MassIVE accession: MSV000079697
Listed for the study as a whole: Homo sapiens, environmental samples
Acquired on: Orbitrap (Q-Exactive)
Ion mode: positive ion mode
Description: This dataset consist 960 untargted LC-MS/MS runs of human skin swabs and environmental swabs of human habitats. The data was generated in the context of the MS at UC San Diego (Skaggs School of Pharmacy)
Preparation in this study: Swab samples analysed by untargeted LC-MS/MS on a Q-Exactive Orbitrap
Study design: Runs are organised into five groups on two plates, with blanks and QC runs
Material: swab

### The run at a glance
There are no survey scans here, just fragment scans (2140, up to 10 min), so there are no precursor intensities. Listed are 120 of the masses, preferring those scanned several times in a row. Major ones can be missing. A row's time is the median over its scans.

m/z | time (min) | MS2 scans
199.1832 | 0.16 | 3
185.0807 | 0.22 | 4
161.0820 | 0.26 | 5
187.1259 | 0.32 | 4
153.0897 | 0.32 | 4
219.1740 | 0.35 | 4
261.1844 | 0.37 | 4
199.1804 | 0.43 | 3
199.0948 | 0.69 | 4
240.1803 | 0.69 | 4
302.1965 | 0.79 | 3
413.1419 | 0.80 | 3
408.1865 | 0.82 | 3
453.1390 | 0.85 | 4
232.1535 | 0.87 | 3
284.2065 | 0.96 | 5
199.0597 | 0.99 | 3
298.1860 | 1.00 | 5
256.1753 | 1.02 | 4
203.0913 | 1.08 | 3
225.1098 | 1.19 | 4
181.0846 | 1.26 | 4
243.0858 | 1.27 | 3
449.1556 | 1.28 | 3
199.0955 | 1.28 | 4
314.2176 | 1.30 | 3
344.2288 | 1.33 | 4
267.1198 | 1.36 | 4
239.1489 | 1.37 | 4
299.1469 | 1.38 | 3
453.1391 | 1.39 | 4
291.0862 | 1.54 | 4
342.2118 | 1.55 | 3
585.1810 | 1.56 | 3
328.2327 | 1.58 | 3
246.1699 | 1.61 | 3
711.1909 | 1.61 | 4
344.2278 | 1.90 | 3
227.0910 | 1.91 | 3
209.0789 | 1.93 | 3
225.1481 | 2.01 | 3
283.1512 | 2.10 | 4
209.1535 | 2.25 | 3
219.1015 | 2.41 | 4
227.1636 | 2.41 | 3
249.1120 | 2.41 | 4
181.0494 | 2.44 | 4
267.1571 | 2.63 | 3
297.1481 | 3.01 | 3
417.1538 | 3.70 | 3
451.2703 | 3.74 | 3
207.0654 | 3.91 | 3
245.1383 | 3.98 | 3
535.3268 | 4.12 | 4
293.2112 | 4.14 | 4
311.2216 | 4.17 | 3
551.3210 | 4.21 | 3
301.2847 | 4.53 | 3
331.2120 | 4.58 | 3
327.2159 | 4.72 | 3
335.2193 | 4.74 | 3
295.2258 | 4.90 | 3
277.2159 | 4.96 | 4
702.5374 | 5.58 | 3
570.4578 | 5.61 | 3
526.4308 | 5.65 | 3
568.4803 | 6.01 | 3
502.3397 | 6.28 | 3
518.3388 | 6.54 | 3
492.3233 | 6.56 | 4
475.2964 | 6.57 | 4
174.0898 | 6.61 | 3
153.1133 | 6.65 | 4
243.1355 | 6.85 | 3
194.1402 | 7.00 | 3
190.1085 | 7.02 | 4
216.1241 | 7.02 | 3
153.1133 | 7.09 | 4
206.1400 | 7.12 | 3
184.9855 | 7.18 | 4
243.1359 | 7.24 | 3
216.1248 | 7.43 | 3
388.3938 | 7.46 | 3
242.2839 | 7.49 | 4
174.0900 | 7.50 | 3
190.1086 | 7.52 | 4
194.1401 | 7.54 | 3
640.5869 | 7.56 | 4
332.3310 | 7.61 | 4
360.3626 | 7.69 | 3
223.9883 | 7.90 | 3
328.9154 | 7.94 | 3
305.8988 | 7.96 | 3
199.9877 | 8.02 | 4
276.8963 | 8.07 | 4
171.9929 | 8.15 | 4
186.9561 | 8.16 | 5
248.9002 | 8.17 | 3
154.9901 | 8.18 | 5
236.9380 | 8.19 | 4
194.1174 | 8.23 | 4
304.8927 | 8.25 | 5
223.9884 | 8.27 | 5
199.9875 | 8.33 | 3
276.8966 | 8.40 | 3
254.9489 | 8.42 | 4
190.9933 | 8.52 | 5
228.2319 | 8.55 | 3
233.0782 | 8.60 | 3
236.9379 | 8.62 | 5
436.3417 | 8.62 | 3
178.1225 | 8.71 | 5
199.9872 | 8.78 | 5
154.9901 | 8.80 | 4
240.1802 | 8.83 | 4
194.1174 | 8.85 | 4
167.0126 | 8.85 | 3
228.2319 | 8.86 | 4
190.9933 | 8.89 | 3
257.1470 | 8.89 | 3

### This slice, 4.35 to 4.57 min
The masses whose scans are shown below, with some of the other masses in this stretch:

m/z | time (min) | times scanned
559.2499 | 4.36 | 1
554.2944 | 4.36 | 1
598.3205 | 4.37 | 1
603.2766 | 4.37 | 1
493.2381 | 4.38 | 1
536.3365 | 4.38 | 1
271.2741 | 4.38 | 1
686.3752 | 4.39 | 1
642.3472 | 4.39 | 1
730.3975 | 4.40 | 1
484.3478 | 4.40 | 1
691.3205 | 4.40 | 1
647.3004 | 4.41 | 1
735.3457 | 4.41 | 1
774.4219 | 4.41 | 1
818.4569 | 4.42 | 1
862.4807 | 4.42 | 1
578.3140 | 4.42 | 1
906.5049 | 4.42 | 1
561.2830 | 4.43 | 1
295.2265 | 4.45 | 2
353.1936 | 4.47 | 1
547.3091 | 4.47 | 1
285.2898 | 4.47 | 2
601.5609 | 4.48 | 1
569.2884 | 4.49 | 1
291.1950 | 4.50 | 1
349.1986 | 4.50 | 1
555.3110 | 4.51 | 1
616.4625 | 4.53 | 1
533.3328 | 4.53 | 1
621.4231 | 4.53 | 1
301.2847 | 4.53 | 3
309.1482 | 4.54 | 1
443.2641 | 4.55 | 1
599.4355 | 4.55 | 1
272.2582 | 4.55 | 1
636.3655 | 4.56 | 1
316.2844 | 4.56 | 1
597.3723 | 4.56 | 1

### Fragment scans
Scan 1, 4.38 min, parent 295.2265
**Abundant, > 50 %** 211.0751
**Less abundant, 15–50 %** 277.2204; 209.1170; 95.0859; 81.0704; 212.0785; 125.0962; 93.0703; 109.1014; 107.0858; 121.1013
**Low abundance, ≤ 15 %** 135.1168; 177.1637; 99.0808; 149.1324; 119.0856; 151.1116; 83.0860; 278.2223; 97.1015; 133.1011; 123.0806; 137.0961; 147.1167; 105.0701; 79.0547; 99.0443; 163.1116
Likely formula C18H30O3 ([M+H]+, ion C18H31O3+).
Peak formulas, by exact mass:
- m/z 79.0547 C6H7+
- m/z 81.0704 C6H9+
- m/z 83.0860 C6H11+
- m/z 93.0703 C7H9+
- m/z 95.0859 C7H11+
- m/z 97.1015 C7H13+
- m/z 99.0443 C5H7O2+
- m/z 99.0808 C6H11O+
- m/z 105.0701 C8H9+
- m/z 107.0858 C8H11+
- m/z 109.1014 C8H13+
- m/z 119.0856 C9H11+
- m/z 121.1013 C9H13+
- m/z 123.0806 C8H11O+
- m/z 125.0962 C8H13O+
- m/z 135.1168 C10H15+
- m/z 137.0961 C9H13O+
- m/z 147.1167 C11H15+
- m/z 149.1324 C11H17+
- m/z 151.1116 C10H15O+
- m/z 163.1116 C11H15O+
- m/z 177.1637 C13H21+
- m/z 209.1170 C12H17O3+

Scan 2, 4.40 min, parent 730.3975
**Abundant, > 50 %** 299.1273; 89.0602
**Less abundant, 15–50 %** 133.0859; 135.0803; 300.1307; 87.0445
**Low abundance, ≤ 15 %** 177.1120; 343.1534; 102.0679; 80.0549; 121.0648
Ion formula probably C36H60NO14+.
Possible structures for C36H56O14 [M+NH4]+ (probability):
- CC(C)(c1ccc(O)cc1)c1ccc(OC(=O)OCCOCCOCCOCCOCCOCCOCCOCCOCCOCCO)cc1 (in silico), p=0.10
- other, p=0.90
Peak formulas, by exact mass:
- m/z 87.0445 C4H7O2+
- m/z 89.0602 C4H9O2+
- m/z 121.0648 C8H9O+
- m/z 135.0803 C9H11O+
- m/z 177.1120 C8H17O4+
- m/z 299.1273 C18H19O4+
- m/z 343.1534 C20H23O5+

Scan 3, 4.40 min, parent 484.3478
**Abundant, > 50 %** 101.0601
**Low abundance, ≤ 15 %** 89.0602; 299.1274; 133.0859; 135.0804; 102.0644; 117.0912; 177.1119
Likely formula C23H46O9 ([M+NH4]+, ion C23H50NO9+).
Peak formulas, by exact mass:
- m/z 89.0602 C4H9O2+
- m/z 101.0601 C5H9O2+
- m/z 117.0912 C6H13O2+
- m/z 135.0804 C9H11O+
- m/z 177.1119 C8H17O4+

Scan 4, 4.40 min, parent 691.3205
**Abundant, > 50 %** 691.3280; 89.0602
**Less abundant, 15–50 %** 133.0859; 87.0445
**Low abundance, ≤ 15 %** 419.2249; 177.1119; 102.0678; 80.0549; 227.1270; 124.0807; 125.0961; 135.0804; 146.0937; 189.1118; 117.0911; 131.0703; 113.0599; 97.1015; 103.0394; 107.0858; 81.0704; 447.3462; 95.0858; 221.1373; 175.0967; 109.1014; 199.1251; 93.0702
Low-mass fragments fit 117.0911 C6H13O2+, 113.0599 C6H9O2+, 107.0858 C8H11+, 103.0394 C4H7O3+, 97.1015 C7H13+, 89.0602 C4H9O2+, 87.0445 C4H7O2+. Commonly read as 89.0602 (polyethylene glycol unit), though other structures fit.

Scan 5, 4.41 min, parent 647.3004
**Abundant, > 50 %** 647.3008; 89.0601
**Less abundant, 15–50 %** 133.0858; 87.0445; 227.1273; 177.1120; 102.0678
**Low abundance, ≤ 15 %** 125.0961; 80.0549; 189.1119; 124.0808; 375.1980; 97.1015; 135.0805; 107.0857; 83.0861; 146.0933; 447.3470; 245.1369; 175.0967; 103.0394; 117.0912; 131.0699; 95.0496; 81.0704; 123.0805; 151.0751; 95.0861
Low-mass fragments fit 135.0805 C9H11O+, 125.0961 C8H13O+, 123.0805 C8H11O+, 117.0912 C6H13O2+, 107.0857 C8H11+, 103.0394 C4H7O3+, 97.1015 C7H13+, 95.0861 C7H11+, 95.0496 C6H7O+, 89.0601 C4H9O2+, 87.0445 C4H7O2+, 83.0861 C6H11+, 81.0704 C6H9+. Commonly read as 89.0601 (polyethylene glycol unit), though other structures fit.

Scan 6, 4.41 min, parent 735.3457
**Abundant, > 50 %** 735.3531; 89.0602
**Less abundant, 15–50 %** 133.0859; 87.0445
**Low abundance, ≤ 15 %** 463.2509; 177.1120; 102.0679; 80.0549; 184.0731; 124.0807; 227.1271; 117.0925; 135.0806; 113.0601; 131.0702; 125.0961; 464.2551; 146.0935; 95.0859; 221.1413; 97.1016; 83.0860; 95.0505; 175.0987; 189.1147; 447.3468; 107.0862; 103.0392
Low-mass fragments fit 135.0806 C9H11O+, 113.0601 C6H9O2+, 97.1016 C7H13+, 95.0859 C7H11+, 89.0602 C4H9O2+, 87.0445 C4H7O2+, 83.0860 C6H11+. Commonly read as 89.0602 (polyethylene glycol unit), though other structures fit.

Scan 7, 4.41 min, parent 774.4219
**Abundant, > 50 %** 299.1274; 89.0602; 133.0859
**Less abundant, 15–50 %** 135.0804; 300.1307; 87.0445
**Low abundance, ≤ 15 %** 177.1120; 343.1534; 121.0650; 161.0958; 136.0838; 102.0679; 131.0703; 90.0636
Low-mass fragments fit 89.0602 C4H9O2+, 87.0445 C4H7O2+. Commonly read as 89.0602 (polyethylene glycol unit), though other structures fit.

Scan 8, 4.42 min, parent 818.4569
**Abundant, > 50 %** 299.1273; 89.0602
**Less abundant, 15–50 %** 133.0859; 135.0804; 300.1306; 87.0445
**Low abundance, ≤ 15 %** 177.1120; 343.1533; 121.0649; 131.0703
Low-mass fragments fit 89.0602 C4H9O2+, 87.0445 C4H7O2+. Commonly read as 89.0602 (polyethylene glycol unit), though other structures fit.

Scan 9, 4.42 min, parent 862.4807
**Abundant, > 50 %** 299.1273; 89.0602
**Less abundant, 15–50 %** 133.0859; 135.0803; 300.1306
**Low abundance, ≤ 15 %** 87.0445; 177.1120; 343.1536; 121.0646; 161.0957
Low-mass fragments fit 89.0602 C4H9O2+, 87.0445 C4H7O2+. Commonly read as 89.0602 (polyethylene glycol unit), though other structures fit.

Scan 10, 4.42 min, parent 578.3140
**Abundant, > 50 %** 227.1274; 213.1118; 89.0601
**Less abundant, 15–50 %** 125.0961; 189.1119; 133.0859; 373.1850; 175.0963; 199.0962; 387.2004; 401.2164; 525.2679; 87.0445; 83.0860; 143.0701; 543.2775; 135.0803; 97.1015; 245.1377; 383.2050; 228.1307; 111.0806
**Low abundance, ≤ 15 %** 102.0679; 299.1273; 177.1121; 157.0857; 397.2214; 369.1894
Ion formula probably C27H48NO12+.
Peak formulas, by exact mass:
- m/z 83.0860 C6H11+
- m/z 87.0445 C4H7O2+
- m/z 89.0601 C4H9O2+
- m/z 97.1015 C7H13+
- m/z 111.0806 C7H11O+
- m/z 125.0961 C8H13O+
- m/z 135.0803 C9H11O+
- m/z 143.0701 C7H11O3+
- m/z 157.0857 C8H13O3+
- m/z 175.0963 C8H15O4+
- m/z 177.1121 C8H17O4+
- m/z 189.1119 C9H17O4+
- m/z 199.0962 C10H15O4+
- m/z 213.1118 C11H17O4+
- m/z 227.1274 C12H19O4+
- m/z 245.1377 C12H21O5+
- m/z 299.1273 C18H19O4+
- m/z 373.1850 C18H29O8+
- m/z 387.2004 C19H31O8+
- m/z 397.2214 C21H33O7+
- m/z 401.2164 C20H33O8+
- m/z 525.2679 C27H41O10+

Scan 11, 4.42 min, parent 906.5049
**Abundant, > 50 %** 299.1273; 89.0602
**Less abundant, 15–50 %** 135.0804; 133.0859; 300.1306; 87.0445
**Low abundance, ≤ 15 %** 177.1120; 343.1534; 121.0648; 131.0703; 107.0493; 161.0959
Ion formula probably C44H76NO18+.
Peak formulas, by exact mass:
- m/z 87.0445 C4H7O2+
- m/z 89.0602 C4H9O2+
- m/z 107.0493 C7H7O+
- m/z 121.0648 C8H9O+
- m/z 131.0703 C6H11O3+
- m/z 135.0804 C9H11O+
- m/z 161.0959 C11H13O+
- m/z 177.1120 C8H17O4+
- m/z 299.1273 C18H19O4+
- m/z 343.1534 C20H23O5+

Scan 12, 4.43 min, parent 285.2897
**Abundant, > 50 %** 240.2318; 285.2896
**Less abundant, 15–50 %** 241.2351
[M+H]+ of C17H36N2O; probably N-[3-(Dimethylamino)propyl]dodecanamide, CCCCCCCCCCCC(=O)NCCCN(C)C or a near isomer.
Peak formulas, by exact mass:
- m/z 240.2318 C15H30NO+
- m/z 285.2896 C17H37N2O+ (precursor)

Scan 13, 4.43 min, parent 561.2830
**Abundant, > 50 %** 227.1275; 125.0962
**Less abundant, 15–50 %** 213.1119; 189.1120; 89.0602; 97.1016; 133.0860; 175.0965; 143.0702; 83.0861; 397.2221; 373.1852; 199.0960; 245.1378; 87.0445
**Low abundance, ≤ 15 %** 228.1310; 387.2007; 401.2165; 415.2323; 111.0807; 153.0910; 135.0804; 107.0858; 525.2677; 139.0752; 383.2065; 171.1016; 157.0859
Tentative formulas, best first: C27H46O10P+, score 0.81. If right, neutral C27H45O10P, [M+H]+. If C27H46O10P+: assigned product ions: 397.2221 C21H33O7+, 383.2065 C20H31O7+, 245.1378 C12H21O5+, 227.1275 C12H19O4+, 213.1119 C11H17O4+, 199.0960 C10H15O4+, 189.1120 C9H17O4+, 175.0965 C8H15O4+, 171.1016 C9H15O3+, 157.0859 C8H13O3+, 153.0910 C9H13O2+, 143.0702 C7H11O3+, 139.0752 C8H11O2+, 135.0804 C9H11O+, 125.0962 C8H13O+, 111.0807 C7H11O+, 107.0858 C8H11+, 97.1016 C7H13+, 89.0602 C4H9O2+, 87.0445 C4H7O2+, 83.0861 C6H11+.

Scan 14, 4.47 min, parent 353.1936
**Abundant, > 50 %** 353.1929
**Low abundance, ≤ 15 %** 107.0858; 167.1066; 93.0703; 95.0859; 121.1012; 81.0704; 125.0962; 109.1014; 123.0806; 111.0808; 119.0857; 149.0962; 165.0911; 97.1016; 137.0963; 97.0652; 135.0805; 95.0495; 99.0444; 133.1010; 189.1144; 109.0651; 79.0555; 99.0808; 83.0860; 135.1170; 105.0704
Likely formula C17H30O6 ([M+Na]+, ion C17H30NaO6+). Another ion of the same compound would help confirm this.
Peak formulas, by exact mass:
- m/z 81.0704 C6H9+
- m/z 83.0860 C6H11+
- m/z 93.0703 C7H9+
- m/z 95.0495 C6H7O+
- m/z 95.0859 C7H11+
- m/z 97.0652 C6H9O+
- m/z 97.1016 C7H13+
- m/z 99.0444 C5H7O2+
- m/z 99.0808 C6H11O+
- m/z 105.0704 C8H9+
- m/z 107.0858 C8H11+
- m/z 109.0651 C7H9O+
- m/z 109.1014 C8H13+
- m/z 111.0808 C7H11O+
- m/z 119.0857 C9H11+
- m/z 121.1012 C9H13+
- m/z 123.0806 C8H11O+
- m/z 125.0962 C8H13O+
- m/z 135.0805 C9H11O+
- m/z 135.1170 C10H15+
- m/z 137.0963 C9H13O+
- m/z 149.0962 C10H13O+
- m/z 165.0911 C10H13O2+
- m/z 167.1066 C10H15O2+
- m/z 353.1929 C17H30NaO6+ (precursor)

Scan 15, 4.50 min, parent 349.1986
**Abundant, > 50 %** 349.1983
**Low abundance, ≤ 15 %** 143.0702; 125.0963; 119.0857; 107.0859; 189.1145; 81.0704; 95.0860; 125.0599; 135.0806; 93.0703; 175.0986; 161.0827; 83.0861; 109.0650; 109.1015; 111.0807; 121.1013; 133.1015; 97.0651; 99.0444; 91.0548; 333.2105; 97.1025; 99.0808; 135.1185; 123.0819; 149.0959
Low-mass fragments fit 135.0806 C9H11O+, 125.0963 C8H13O+, 125.0599 C7H9O2+, 121.1013 C9H13+, 119.0857 C9H11+, 111.0807 C7H11O+, 109.1015 C8H13+, 109.0650 C7H9O+, 107.0859 C8H11+, 99.0808 C6H11O+, 99.0444 C5H7O2+, 97.0651 C6H9O+, 95.0860 C7H11+, 93.0703 C7H9+, 91.0548 C7H7+, 83.0861 C6H11+, 81.0704 C6H9+. Commonly read as 91.0548 (benzyl or tropylium), though other structures fit. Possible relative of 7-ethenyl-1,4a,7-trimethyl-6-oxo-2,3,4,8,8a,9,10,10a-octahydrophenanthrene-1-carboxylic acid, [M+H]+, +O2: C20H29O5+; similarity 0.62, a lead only.

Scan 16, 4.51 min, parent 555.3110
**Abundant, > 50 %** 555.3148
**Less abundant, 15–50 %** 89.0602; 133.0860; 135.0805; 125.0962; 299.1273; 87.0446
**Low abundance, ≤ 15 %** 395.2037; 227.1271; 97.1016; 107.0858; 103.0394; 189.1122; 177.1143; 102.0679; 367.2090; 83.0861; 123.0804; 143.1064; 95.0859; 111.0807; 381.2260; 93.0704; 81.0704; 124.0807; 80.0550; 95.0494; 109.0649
Ion formula probably C27H48NaO10+.
Peak formulas, by exact mass:
- m/z 81.0704 C6H9+
- m/z 83.0861 C6H11+
- m/z 87.0446 C4H7O2+
- m/z 89.0602 C4H9O2+
- m/z 93.0704 C7H9+
- m/z 95.0494 C6H7O+
- m/z 95.0859 C7H11+
- m/z 97.1016 C7H13+
- m/z 103.0394 C4H7O3+
- m/z 107.0858 C8H11+
- m/z 109.0649 C7H9O+
- m/z 111.0807 C7H11O+
- m/z 123.0804 C8H11O+
- m/z 125.0962 C8H13O+
- m/z 135.0805 C9H11O+
- m/z 143.1064 C8H15O2+
- m/z 189.1122 C9H17O4+
- m/z 227.1271 C12H19O4+
- m/z 299.1273 C18H19O4+
- m/z 367.2090 C18H32NaO6+
- m/z 395.2037 C19H32NaO7+
- m/z 555.3148 C27H48NaO10+ (precursor)

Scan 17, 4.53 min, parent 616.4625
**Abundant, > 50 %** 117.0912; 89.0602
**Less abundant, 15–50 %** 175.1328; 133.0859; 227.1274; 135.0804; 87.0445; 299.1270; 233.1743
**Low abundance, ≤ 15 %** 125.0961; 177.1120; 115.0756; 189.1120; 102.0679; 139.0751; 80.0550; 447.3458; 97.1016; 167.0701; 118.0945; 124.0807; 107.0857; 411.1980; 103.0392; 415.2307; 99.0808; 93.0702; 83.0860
[M+NH4]+ of C30H62O11; probably PPG (10), CC(O)COC(C)COC(C)COC(C)COC(C)COC(C)COC(C)COC(C)COC(C)COC(C)CO or a near isomer. Likely class: Organooxygen compounds.
Possible structures for C30H62O11 [M+NH4]+ (probability):
- PPG (10), CC(O)COC(C)COC(C)COC(C)COC(C)COC(C)COC(C)COC(C)COC(C)COC(C)CO, p=0.44
- CC(O)COC(C)COC(C)COC(C)COC(C)COCC(C)OCC(C)OCC(C)OCC(C)OCC(C)O, p=0.05
- other, p=0.51
Peak formulas, by exact mass:
- m/z 83.0860 C6H11+
- m/z 87.0445 C4H7O2+
- m/z 89.0602 C4H9O2+
- m/z 93.0702 C7H9+
- m/z 97.1016 C7H13+
- m/z 99.0808 C6H11O+
- m/z 103.0392 C4H7O3+
- m/z 107.0857 C8H11+
- m/z 115.0756 C6H11O2+
- m/z 117.0912 C6H13O2+
- m/z 125.0961 C8H13O+
- m/z 135.0804 C9H11O+
- m/z 139.0751 C8H11O2+
- m/z 167.0701 C9H11O3+
- m/z 175.1328 C9H19O3+
- m/z 177.1120 C8H17O4+
- m/z 189.1120 C9H17O4+
- m/z 227.1274 C12H19O4+
- m/z 233.1743 C12H25O4+

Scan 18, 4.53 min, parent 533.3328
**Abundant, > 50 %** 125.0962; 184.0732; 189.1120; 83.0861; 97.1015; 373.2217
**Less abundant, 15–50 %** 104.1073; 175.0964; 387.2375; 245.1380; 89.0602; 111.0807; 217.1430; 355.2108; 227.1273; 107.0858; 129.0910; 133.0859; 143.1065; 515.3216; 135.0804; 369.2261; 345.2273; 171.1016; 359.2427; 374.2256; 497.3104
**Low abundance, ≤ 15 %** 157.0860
Low-mass fragments fit 157.0860 C8H13O3+, 125.0962 C8H13O+, 111.0807 C7H11O+, 107.0858 C8H11+, 104.1073 C5H14NO+, 97.1015 C7H13+, 89.0602 C4H9O2+, 83.0861 C6H11+. Commonly read as 104.1073 (choline), 89.0602 (polyethylene glycol unit), though other structures fit. Tentative formulas, best first: C28H45N4O6+, score 0.12.

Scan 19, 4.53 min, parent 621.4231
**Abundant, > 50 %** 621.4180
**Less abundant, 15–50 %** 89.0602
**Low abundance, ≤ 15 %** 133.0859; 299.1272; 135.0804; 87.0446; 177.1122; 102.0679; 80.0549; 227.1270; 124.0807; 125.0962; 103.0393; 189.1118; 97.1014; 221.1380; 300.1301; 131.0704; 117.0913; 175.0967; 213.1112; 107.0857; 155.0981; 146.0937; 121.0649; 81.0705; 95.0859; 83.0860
Low-mass fragments fit 131.0704 C6H11O3+, 125.0962 C8H13O+, 117.0913 C6H13O2+, 103.0393 C4H7O3+, 97.1014 C7H13+, 89.0602 C4H9O2+, 87.0446 C4H7O2+. Commonly read as 89.0602 (polyethylene glycol unit), though other structures fit. Tentative formulas, best first: C32H61O11+, score 0.16.

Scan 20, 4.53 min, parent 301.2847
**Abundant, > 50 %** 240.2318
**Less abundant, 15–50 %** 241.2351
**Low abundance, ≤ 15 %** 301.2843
[M+H]+ of C17H36N2O2; probably lauramidopropyl dimethylamine oxide, CCCCCCCCCCCC(=O)NCCC[N+](C)(C)[O-] or a near isomer.
Peak formulas, by exact mass:
- m/z 240.2318 C15H30NO+
- m/z 301.2843 C17H37N2O2+ (precursor)

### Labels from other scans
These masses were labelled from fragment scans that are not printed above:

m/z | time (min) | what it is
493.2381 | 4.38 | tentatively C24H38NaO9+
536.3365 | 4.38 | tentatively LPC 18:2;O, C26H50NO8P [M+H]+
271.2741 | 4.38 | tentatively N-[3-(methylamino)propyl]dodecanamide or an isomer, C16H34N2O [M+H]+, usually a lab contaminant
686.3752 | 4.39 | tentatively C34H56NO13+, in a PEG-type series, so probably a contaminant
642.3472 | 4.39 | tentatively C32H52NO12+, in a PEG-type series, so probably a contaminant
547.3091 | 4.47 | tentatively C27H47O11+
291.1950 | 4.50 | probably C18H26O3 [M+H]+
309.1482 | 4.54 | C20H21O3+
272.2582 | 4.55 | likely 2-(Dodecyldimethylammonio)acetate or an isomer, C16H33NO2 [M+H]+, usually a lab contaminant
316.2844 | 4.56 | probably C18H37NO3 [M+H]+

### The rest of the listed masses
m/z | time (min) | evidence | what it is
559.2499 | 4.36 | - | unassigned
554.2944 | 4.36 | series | probably an ethoxylated polymer, in a series with steps of C2H4O
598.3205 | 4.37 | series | probably an ethoxylated polymer, in a series with steps of C2H4O
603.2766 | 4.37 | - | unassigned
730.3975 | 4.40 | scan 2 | tentatively C36H60NO14+
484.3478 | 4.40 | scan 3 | probably C23H46O9 [M+NH4]+
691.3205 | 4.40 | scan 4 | unassigned
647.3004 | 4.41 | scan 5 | unassigned
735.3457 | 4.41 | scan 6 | unassigned
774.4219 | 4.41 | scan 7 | unassigned
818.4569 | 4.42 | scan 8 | unassigned
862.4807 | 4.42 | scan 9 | unassigned
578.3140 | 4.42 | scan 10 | tentatively C27H48NO12+
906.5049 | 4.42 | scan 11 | tentatively C44H76NO18+
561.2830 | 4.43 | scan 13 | unassigned
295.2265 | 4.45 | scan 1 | probably C18H30O3 [M+H]+
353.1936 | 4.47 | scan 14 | probably C17H30O6 [M+Na]+
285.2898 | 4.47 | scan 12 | likely N-[3-(Dimethylamino)propyl]dodecanamide or an isomer, C17H36N2O [M+H]+, usually a lab contaminant
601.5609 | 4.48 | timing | probably [2M+H]+ of the molecule that gives 301.2847 (likely lauramidopropyl dimethylamine oxide or an isomer), usually a lab contaminant
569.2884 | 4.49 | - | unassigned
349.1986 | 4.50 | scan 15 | unassigned
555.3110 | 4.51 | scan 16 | tentatively C27H48NaO10+
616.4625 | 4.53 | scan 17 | likely PPG (10) or an isomer, C30H62O11 [M+NH4]+, usually a lab contaminant
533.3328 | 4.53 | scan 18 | unassigned
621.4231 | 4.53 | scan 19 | unassigned
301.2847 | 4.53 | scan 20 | likely lauramidopropyl dimethylamine oxide or an isomer, C17H36N2O2 [M+H]+, usually a lab contaminant
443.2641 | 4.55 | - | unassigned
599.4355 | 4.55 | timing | probably [M+H]+ of the molecule that gives 616.4625 (likely PPG (10) or an isomer), usually a lab contaminant
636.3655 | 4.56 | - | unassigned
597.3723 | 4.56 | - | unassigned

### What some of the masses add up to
- At 4.53 min, 2 masses probably come from one molecule, likely PPG (10) or an isomer (C30H62O11), usually a lab contaminant: 616.4625 [M+NH4]+ and 599.4355 [M+H]+.
- At 4.53 min, 2 masses probably come from one molecule, likely lauramidopropyl dimethylamine oxide or an isomer (C17H36N2O2), usually a lab contaminant: 301.2847 [M+H]+ and 601.5609 [2M+H]+.